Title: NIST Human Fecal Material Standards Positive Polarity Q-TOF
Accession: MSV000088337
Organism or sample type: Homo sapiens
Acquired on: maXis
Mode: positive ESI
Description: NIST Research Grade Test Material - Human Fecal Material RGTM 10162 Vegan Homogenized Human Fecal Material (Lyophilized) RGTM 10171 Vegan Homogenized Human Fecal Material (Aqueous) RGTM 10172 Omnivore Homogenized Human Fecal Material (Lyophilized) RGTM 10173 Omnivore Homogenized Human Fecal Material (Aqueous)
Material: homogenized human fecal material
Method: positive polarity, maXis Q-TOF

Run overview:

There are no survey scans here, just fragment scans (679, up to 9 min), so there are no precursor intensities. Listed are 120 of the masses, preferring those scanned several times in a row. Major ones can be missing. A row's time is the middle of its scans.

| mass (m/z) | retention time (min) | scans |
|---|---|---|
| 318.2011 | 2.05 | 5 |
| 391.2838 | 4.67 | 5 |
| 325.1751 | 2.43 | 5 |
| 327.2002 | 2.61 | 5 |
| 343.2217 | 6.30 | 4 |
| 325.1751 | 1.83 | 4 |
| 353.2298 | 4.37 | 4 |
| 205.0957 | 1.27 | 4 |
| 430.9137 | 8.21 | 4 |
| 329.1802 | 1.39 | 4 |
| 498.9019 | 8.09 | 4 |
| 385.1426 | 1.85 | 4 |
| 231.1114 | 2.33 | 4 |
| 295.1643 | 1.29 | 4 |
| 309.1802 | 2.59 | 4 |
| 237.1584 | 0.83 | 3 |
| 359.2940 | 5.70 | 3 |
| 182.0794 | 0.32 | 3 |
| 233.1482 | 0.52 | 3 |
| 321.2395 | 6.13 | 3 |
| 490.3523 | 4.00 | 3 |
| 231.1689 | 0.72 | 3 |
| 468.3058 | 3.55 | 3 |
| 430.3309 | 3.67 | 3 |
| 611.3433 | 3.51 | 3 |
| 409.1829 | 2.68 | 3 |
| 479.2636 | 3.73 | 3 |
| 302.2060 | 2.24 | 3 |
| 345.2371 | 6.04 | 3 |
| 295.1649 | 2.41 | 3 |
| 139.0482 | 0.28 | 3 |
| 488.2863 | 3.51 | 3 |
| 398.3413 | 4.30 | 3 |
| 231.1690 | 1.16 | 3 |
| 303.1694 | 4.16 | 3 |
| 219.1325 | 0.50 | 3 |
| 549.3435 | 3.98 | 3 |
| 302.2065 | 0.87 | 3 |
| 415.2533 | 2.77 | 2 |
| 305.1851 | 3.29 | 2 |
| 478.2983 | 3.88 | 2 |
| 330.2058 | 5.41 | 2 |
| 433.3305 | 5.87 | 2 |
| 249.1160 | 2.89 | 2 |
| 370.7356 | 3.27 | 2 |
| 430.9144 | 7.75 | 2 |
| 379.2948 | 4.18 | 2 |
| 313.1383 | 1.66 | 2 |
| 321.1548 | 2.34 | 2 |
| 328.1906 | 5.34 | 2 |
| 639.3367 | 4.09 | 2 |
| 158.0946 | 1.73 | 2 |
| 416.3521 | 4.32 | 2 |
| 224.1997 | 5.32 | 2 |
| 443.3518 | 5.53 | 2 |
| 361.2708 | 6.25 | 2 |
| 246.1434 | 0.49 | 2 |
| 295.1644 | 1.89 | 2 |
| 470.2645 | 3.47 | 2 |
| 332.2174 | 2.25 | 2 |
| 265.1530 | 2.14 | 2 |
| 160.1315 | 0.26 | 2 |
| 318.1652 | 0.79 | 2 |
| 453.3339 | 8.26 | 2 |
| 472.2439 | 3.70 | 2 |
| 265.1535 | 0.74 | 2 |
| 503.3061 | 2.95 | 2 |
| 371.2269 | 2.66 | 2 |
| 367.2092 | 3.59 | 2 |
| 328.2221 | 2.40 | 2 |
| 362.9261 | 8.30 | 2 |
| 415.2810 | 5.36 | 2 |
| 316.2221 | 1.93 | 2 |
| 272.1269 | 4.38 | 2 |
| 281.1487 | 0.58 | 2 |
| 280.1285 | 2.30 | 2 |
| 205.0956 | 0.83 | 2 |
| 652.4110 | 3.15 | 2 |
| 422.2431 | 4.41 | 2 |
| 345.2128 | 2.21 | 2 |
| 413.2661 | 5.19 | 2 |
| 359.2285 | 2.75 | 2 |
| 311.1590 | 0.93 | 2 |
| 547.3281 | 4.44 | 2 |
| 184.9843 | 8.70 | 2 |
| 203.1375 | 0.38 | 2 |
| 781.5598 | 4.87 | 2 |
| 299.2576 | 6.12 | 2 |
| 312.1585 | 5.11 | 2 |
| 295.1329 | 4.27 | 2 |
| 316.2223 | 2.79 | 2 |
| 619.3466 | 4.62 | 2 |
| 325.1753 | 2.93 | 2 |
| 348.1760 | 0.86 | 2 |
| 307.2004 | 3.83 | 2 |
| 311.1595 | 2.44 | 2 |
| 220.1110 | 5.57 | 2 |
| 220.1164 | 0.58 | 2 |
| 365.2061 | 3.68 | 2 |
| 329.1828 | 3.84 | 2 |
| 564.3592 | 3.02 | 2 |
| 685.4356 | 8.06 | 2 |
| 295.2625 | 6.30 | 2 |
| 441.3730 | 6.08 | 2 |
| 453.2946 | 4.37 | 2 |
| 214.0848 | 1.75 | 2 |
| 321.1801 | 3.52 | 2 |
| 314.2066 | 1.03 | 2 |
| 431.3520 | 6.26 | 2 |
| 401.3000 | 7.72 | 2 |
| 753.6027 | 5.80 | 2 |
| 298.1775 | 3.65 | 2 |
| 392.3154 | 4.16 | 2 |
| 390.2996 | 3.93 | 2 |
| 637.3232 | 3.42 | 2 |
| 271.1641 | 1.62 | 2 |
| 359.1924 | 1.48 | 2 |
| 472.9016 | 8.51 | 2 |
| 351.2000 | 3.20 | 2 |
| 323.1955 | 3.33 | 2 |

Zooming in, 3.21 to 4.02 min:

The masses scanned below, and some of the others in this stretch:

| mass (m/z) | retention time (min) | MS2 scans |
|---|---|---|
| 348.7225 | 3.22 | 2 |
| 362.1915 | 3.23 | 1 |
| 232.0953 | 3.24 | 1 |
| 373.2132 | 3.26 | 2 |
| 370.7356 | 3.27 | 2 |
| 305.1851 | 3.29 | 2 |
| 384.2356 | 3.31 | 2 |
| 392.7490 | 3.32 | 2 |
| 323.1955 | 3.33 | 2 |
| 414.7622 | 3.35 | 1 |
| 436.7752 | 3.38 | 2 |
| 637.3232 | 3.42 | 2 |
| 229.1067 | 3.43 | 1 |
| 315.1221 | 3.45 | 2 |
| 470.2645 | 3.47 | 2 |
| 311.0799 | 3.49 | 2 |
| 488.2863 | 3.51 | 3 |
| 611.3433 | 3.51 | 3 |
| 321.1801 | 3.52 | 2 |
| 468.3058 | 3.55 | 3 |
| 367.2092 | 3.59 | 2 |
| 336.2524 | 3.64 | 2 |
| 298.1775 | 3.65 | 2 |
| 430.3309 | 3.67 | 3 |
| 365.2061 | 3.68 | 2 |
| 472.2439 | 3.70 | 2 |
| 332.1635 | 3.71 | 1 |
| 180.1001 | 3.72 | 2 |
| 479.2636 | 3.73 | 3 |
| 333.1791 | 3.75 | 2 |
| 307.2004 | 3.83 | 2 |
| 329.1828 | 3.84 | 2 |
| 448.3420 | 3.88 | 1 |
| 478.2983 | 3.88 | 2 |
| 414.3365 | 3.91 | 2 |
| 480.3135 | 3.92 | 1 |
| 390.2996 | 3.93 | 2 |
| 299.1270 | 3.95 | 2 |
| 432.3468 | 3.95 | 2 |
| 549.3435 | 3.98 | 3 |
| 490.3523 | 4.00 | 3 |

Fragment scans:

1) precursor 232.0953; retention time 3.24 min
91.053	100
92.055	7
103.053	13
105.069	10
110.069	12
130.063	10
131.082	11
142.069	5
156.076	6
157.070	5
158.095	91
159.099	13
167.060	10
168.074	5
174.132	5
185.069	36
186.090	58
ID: Ion C13H14NO3+, likely [M+H]+ of C13H13NO3; structure open.
Structure candidates for C13H13NO3 [M+H]+, most likely first:
  O=C(O)C(Cc1ccccc1)N1CC=CC1=O (in silico), p=0.09
  O=C(O)C1CCC(=O)N1C=Cc1ccccc1 (in silico), p=0.04
  1-benzyl-3-oxa-8-azabicyclo[3.2.1]octane-2,4-dione, O=C1OC(=O)C2(Cc3ccccc3)CCC1N2, p=0.04
  none of these, p=0.83
Peaks:
  186.090: C12H12NO+
  158.095: C11H12N+
  130.063: C9H8N+
  105.069: C8H9+
  103.053: C8H7+
  91.053: C7H7+

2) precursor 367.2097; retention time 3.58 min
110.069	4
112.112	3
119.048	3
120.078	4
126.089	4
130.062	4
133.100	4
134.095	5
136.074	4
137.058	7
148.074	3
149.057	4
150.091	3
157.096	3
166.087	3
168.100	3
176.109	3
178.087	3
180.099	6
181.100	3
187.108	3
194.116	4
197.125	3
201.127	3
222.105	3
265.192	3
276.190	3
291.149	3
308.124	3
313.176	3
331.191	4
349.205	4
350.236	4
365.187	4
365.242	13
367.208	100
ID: Tentative composition C20H31O6+. This ion alone may not settle the call.

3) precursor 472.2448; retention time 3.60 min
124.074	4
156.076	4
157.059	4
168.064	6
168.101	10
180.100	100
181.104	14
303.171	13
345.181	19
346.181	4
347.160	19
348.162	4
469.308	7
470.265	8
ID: Tentative formulas, best first: C23H39NO7P+ 0.43.

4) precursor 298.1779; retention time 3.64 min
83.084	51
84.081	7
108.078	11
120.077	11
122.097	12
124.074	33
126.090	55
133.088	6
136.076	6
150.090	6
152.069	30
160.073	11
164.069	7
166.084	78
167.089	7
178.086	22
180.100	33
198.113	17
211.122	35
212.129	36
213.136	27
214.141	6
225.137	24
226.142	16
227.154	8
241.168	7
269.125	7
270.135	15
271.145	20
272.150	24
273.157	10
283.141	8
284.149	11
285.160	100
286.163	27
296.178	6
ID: By mass alone: 84.081 C5H10N+, 83.084 C6H11+.

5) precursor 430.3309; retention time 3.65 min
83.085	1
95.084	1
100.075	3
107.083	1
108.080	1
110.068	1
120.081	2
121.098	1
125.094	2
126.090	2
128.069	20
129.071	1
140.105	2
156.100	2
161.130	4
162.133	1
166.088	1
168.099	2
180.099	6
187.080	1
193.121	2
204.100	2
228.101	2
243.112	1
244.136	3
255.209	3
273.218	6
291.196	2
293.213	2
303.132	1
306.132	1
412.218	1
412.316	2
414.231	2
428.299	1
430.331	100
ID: Tentative composition C27H44NO3+. A better scan would help confirm this.
Peaks:
  430.331: C27H44NO3+ (precursor)
  412.316: C27H42NO2+
  273.218: C19H29O+
  255.209: C19H27+
  228.101: C14H14NO2+
  204.100: C12H14NO2+
  193.121: C12H17O2+
  180.099: C10H14NO2+
  168.099: C9H14NO2+
  161.130: C12H17+
  156.100: C8H14NO2+
  140.105: C8H14NO+
  128.069: C6H10NO2+
  126.090: C7H12NO+
  125.094: C8H13O+
  120.081: C8H10N+
  108.080: C7H10N+
  107.083: C8H11+
  100.075: C5H10NO+
  95.084: C7H11+
  83.085: C6H11+

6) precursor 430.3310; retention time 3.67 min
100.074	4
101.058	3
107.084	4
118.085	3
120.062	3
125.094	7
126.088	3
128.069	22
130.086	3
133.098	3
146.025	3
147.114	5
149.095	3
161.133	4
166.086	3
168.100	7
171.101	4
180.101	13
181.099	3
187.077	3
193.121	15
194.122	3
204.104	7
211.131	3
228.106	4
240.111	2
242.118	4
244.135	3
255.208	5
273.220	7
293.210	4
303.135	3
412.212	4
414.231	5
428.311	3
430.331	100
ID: Tentative formulas, best first: C27H44NO3+ 0.77. Top candidate: [M+H]+ of C27H43NO3. If C27H44NO3+: peaks explained: 293.210 C18H29O3+, 273.220 C19H29O+, 255.208 C19H27+, 211.131 C12H19O3+, 193.121 C12H17O2+, 181.099 C14H13+, 180.101 C10H14NO2+, 171.101 C9H15O3+, 168.100 C9H14NO2+, 149.095 C10H13O+, 130.086 C6H12NO2+, 128.069 C6H10NO2+, 125.094 C8H13O+, 118.085 C5H12NO2+, 107.084 C8H11+, 101.058 C5H9O2+, 100.074 C5H10NO+.

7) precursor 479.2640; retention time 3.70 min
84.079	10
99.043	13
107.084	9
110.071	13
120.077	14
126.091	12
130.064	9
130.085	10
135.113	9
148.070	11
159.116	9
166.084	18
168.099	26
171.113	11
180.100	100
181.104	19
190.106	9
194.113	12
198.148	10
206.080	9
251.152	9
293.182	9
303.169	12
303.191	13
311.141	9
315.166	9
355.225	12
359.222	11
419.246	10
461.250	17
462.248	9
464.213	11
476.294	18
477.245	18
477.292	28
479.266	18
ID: Precursor loses H2O to 461.250. By mass alone: 159.116 C12H15+, 130.064 C9H8N+, 107.084 C8H11+, 84.079 C5H10N+.

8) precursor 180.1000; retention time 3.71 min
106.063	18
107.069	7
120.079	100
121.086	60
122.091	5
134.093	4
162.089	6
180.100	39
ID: Ion C10H14NO2+, likely [M+H]+ of C10H13NO2; structure open. Class: Pyridines and derivatives.
Peaks:
  180.100: C10H14NO2+ (precursor)
  162.089: C10H12NO+
  120.079: C8H10N+
  106.063: C7H8N+

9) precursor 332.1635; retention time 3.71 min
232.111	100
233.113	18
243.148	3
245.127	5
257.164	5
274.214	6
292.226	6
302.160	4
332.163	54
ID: Tentative formulas, best first: C14H26N3O4S+ 0.09.

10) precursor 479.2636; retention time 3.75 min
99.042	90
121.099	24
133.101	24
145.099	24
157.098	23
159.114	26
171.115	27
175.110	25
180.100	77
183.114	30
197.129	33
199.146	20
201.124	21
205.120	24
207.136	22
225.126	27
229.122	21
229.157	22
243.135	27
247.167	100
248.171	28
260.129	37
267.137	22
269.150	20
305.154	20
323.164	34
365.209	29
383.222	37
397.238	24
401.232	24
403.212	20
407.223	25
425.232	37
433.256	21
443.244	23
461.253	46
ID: Ion C26H39O8+, likely [M+H]+ of C26H38O8; structure open.
Structure candidates for C26H38O8 [M+H]+, most likely first:
  C=C1CC2C(C)(CCC(=O)O)C(C(C)(C)O)CCC2(C)C2C(=O)OC(C)(C(=O)OC)C(=O)C12C, p=0.18
  C=C1CC2C(C)(CCC(=O)O)C(C(C)(C)O)CCC2(C)C2(C(=O)OC)C(=O)C(C)(O)C(=O)C12C, p=0.04
  none of these, p=0.78
Peaks:
  433.256: C25H37O6+
  365.209: C24H29O3+
  323.164: C14H27O8+
  305.154: C14H25O7+
  269.150: C18H21O2+
  247.167: C16H23O2+
  243.135: C16H19O2+
  229.157: C16H21O+
  229.122: C15H17O2+
  225.126: C16H17O+
  207.136: C13H19O2+
  205.120: C13H17O2+
  201.124: C14H17O+
  199.146: C15H19+
  197.129: C15H17+
  183.114: C14H15+
  175.110: C12H15O+
  171.115: C13H15+
  145.099: C11H13+
  133.101: C10H13+
  121.099: C9H13+
  99.042: C5H7O2+

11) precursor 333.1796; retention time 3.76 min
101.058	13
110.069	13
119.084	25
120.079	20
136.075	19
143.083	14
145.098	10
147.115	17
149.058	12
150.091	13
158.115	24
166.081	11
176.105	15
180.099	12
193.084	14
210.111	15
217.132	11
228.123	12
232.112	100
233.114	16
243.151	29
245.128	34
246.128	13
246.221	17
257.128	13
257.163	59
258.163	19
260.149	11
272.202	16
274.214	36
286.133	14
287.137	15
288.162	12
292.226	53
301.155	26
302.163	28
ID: Ion C18H25N2O4+, likely [M+H]+ of C18H24N2O4; structure open. A better scan would help confirm this.
Peaks:
  287.137: C16H19N2O3+
  257.163: C16H21N2O+
  245.128: C14H17N2O2+
  232.112: C17H14N+
  217.132: C13H17N2O+
  210.111: C11H16NO3+
  193.084: C11H13O3+
  180.099: C10H14NO2+
  176.105: C11H14NO+
  158.115: C8H16NO2+
  150.091: C9H12NO+
  149.058: C9H9O2+
  147.115: C11H15+
  145.098: C11H13+
  143.083: C11H11+
  136.075: C8H10NO+
  120.079: C8H10N+
  119.084: C9H11+
  101.058: C5H9O2+

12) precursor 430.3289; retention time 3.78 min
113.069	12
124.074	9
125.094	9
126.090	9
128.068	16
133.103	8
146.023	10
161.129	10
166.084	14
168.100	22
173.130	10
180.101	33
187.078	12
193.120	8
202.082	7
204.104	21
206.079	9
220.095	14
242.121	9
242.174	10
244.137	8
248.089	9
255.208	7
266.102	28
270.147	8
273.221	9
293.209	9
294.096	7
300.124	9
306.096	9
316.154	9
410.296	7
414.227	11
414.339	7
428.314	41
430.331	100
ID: Tentative composition C27H44NO3+. A better scan would help confirm this.

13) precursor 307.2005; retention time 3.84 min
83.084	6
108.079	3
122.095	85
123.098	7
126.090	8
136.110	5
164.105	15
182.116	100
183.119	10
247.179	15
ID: Tentative composition C17H27N2O3+.
Peaks:
  247.179: C15H23N2O+
  182.116: C10H16NO2+
  164.105: C10H14NO+
  136.110: C9H14N+
  126.090: C7H12NO+
  122.095: C8H12N+
  83.084: C6H11+

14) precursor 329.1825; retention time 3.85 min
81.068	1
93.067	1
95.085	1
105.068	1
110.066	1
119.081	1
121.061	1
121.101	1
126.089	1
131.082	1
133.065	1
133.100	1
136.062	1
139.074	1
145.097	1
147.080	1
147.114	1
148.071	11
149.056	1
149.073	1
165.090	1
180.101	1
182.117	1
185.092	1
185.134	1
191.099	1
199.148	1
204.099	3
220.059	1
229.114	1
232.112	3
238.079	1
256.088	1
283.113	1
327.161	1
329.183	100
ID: Tentative composition C17H26N2NaO3+. A better scan would help confirm this.
Peaks:
  329.183: C17H26N2NaO3+ (precursor)
  185.092: C11H14NaO+
  182.117: C10H16NO2+
  180.101: C10H14NO2+
  165.090: C10H13O2+
  149.056: C7H10NaO2+
  148.071: C7H11NNaO+
  147.080: C10H11O+
  139.074: C8H11O2+
  133.100: C10H13+
  121.101: C9H13+
  121.061: C6H10NaO+
  105.068: C8H9+
  95.085: C7H11+

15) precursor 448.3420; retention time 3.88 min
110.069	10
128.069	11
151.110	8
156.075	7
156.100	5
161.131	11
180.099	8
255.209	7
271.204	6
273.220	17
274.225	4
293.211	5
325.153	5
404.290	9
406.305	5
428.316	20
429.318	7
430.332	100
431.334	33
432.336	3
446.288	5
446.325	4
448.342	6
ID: Ion formula C27H46NO4+; adduct and structure open.

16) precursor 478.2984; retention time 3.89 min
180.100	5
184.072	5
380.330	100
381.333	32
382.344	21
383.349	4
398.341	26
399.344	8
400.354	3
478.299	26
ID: Tentative composition C27H44NO4S+. Class: Steroids and steroid derivatives.
Peaks:
  478.299: C27H44NO4S+ (precursor)
  398.341: C27H44NO+
  382.344: C27H44N+
  380.330: C27H42N+
  180.100: C10H14NO2+

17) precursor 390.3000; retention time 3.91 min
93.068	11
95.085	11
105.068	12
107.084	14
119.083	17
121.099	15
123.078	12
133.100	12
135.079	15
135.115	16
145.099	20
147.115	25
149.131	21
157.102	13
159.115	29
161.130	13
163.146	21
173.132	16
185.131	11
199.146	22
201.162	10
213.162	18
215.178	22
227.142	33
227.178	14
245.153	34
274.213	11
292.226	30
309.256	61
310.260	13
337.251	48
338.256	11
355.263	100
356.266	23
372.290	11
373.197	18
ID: Tentative composition C24H40NO3+. Class: Steroids and steroid derivatives. May be an in-source fragment.
Peaks:
  337.251: C24H33O+
  309.256: C23H33+
  292.226: C18H30NO2+
  274.213: C18H28NO+
  245.153: C16H21O2+
  227.178: C17H23+
  215.178: C16H23+
  213.162: C16H21+
  201.162: C15H21+
  199.146: C15H19+
  185.131: C14H17+
  173.132: C13H17+
  163.146: C12H19+
  161.130: C12H17+
  159.115: C12H15+
  149.131: C11H17+
  147.115: C11H15+
  145.099: C11H13+
  135.115: C10H15+
  135.079: C9H11O+
  133.100: C10H13+
  123.078: C8H11O+
  121.099: C9H13+
  119.083: C9H11+
  107.084: C8H11+
  105.068: C8H9+
  95.085: C7H11+
  93.068: C7H9+

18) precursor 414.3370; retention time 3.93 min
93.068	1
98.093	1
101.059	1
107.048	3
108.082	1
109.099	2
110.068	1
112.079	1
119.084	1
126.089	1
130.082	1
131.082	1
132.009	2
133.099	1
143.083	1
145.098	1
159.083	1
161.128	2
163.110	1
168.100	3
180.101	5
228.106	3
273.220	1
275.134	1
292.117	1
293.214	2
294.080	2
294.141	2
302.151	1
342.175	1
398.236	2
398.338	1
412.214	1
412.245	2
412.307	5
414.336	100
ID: Tentative composition C27H44NO2+. A better scan would help confirm this.

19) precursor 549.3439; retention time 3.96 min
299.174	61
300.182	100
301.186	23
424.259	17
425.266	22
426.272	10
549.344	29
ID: Ion C32H45N4O4+, likely [M+H]+ of C32H44N4O4; structure open. A better scan would help confirm this.
Peaks:
  549.344: C32H45N4O4+ (precursor)
  425.266: C27H37O4+

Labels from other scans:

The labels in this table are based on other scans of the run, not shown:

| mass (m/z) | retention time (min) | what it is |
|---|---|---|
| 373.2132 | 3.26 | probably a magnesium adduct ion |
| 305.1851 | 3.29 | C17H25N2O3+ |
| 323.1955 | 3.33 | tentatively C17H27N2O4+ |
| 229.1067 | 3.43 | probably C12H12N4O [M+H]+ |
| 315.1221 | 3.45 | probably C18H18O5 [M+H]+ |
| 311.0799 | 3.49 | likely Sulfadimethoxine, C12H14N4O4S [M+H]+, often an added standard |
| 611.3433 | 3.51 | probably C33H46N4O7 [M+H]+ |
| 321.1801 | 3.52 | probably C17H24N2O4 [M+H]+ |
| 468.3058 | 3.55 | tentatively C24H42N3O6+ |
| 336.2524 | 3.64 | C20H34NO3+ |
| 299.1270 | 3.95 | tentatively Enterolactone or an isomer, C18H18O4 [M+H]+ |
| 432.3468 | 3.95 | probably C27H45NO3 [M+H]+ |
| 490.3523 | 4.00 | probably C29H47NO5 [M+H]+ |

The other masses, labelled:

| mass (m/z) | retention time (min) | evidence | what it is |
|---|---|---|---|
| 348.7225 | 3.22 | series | likely an ethoxylated polymer, one of a series 44.026 Da apart in neutral mass |
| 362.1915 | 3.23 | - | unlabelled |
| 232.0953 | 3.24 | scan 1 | probably C13H13NO3 [M+H]+ |
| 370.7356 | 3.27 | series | likely an ethoxylated polymer, one of a series 44.026 Da apart in neutral mass |
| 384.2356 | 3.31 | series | likely an ethoxylated polymer, one of a series 44.026 Da apart in neutral mass |
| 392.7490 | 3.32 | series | likely an ethoxylated polymer, one of a series 44.026 Da apart in neutral mass |
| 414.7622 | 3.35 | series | likely an ethoxylated polymer, one of a series 44.026 Da apart in neutral mass |
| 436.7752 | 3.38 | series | likely an ethoxylated polymer, one of a series 44.026 Da apart in neutral mass |
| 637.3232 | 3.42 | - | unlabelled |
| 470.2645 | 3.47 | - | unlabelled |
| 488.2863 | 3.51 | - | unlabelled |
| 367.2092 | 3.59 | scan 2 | tentatively C20H31O6+ |
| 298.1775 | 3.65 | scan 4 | unlabelled |
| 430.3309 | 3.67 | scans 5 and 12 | tentatively C27H44NO3+ |
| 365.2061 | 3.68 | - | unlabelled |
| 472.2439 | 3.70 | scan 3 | unlabelled |
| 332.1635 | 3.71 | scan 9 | unlabelled |
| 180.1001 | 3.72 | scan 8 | probably C10H13NO2 [M+H]+ |
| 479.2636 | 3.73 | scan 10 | probably C26H38O8 [M+H]+ |
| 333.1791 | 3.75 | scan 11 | probably C18H24N2O4 [M+H]+ |
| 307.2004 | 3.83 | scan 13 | tentatively C17H27N2O3+ |
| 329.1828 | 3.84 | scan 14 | tentatively C17H26N2NaO3+ |
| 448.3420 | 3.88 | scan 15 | probably C27H46NO4+ |
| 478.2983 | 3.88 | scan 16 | tentatively C27H44NO4S+ |
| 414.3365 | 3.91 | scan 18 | tentatively C27H44NO2+ |
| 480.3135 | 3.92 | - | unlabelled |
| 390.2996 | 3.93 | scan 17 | tentatively C24H40NO3+ |
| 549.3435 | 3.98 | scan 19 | probably C32H44N4O4 [M+H]+ |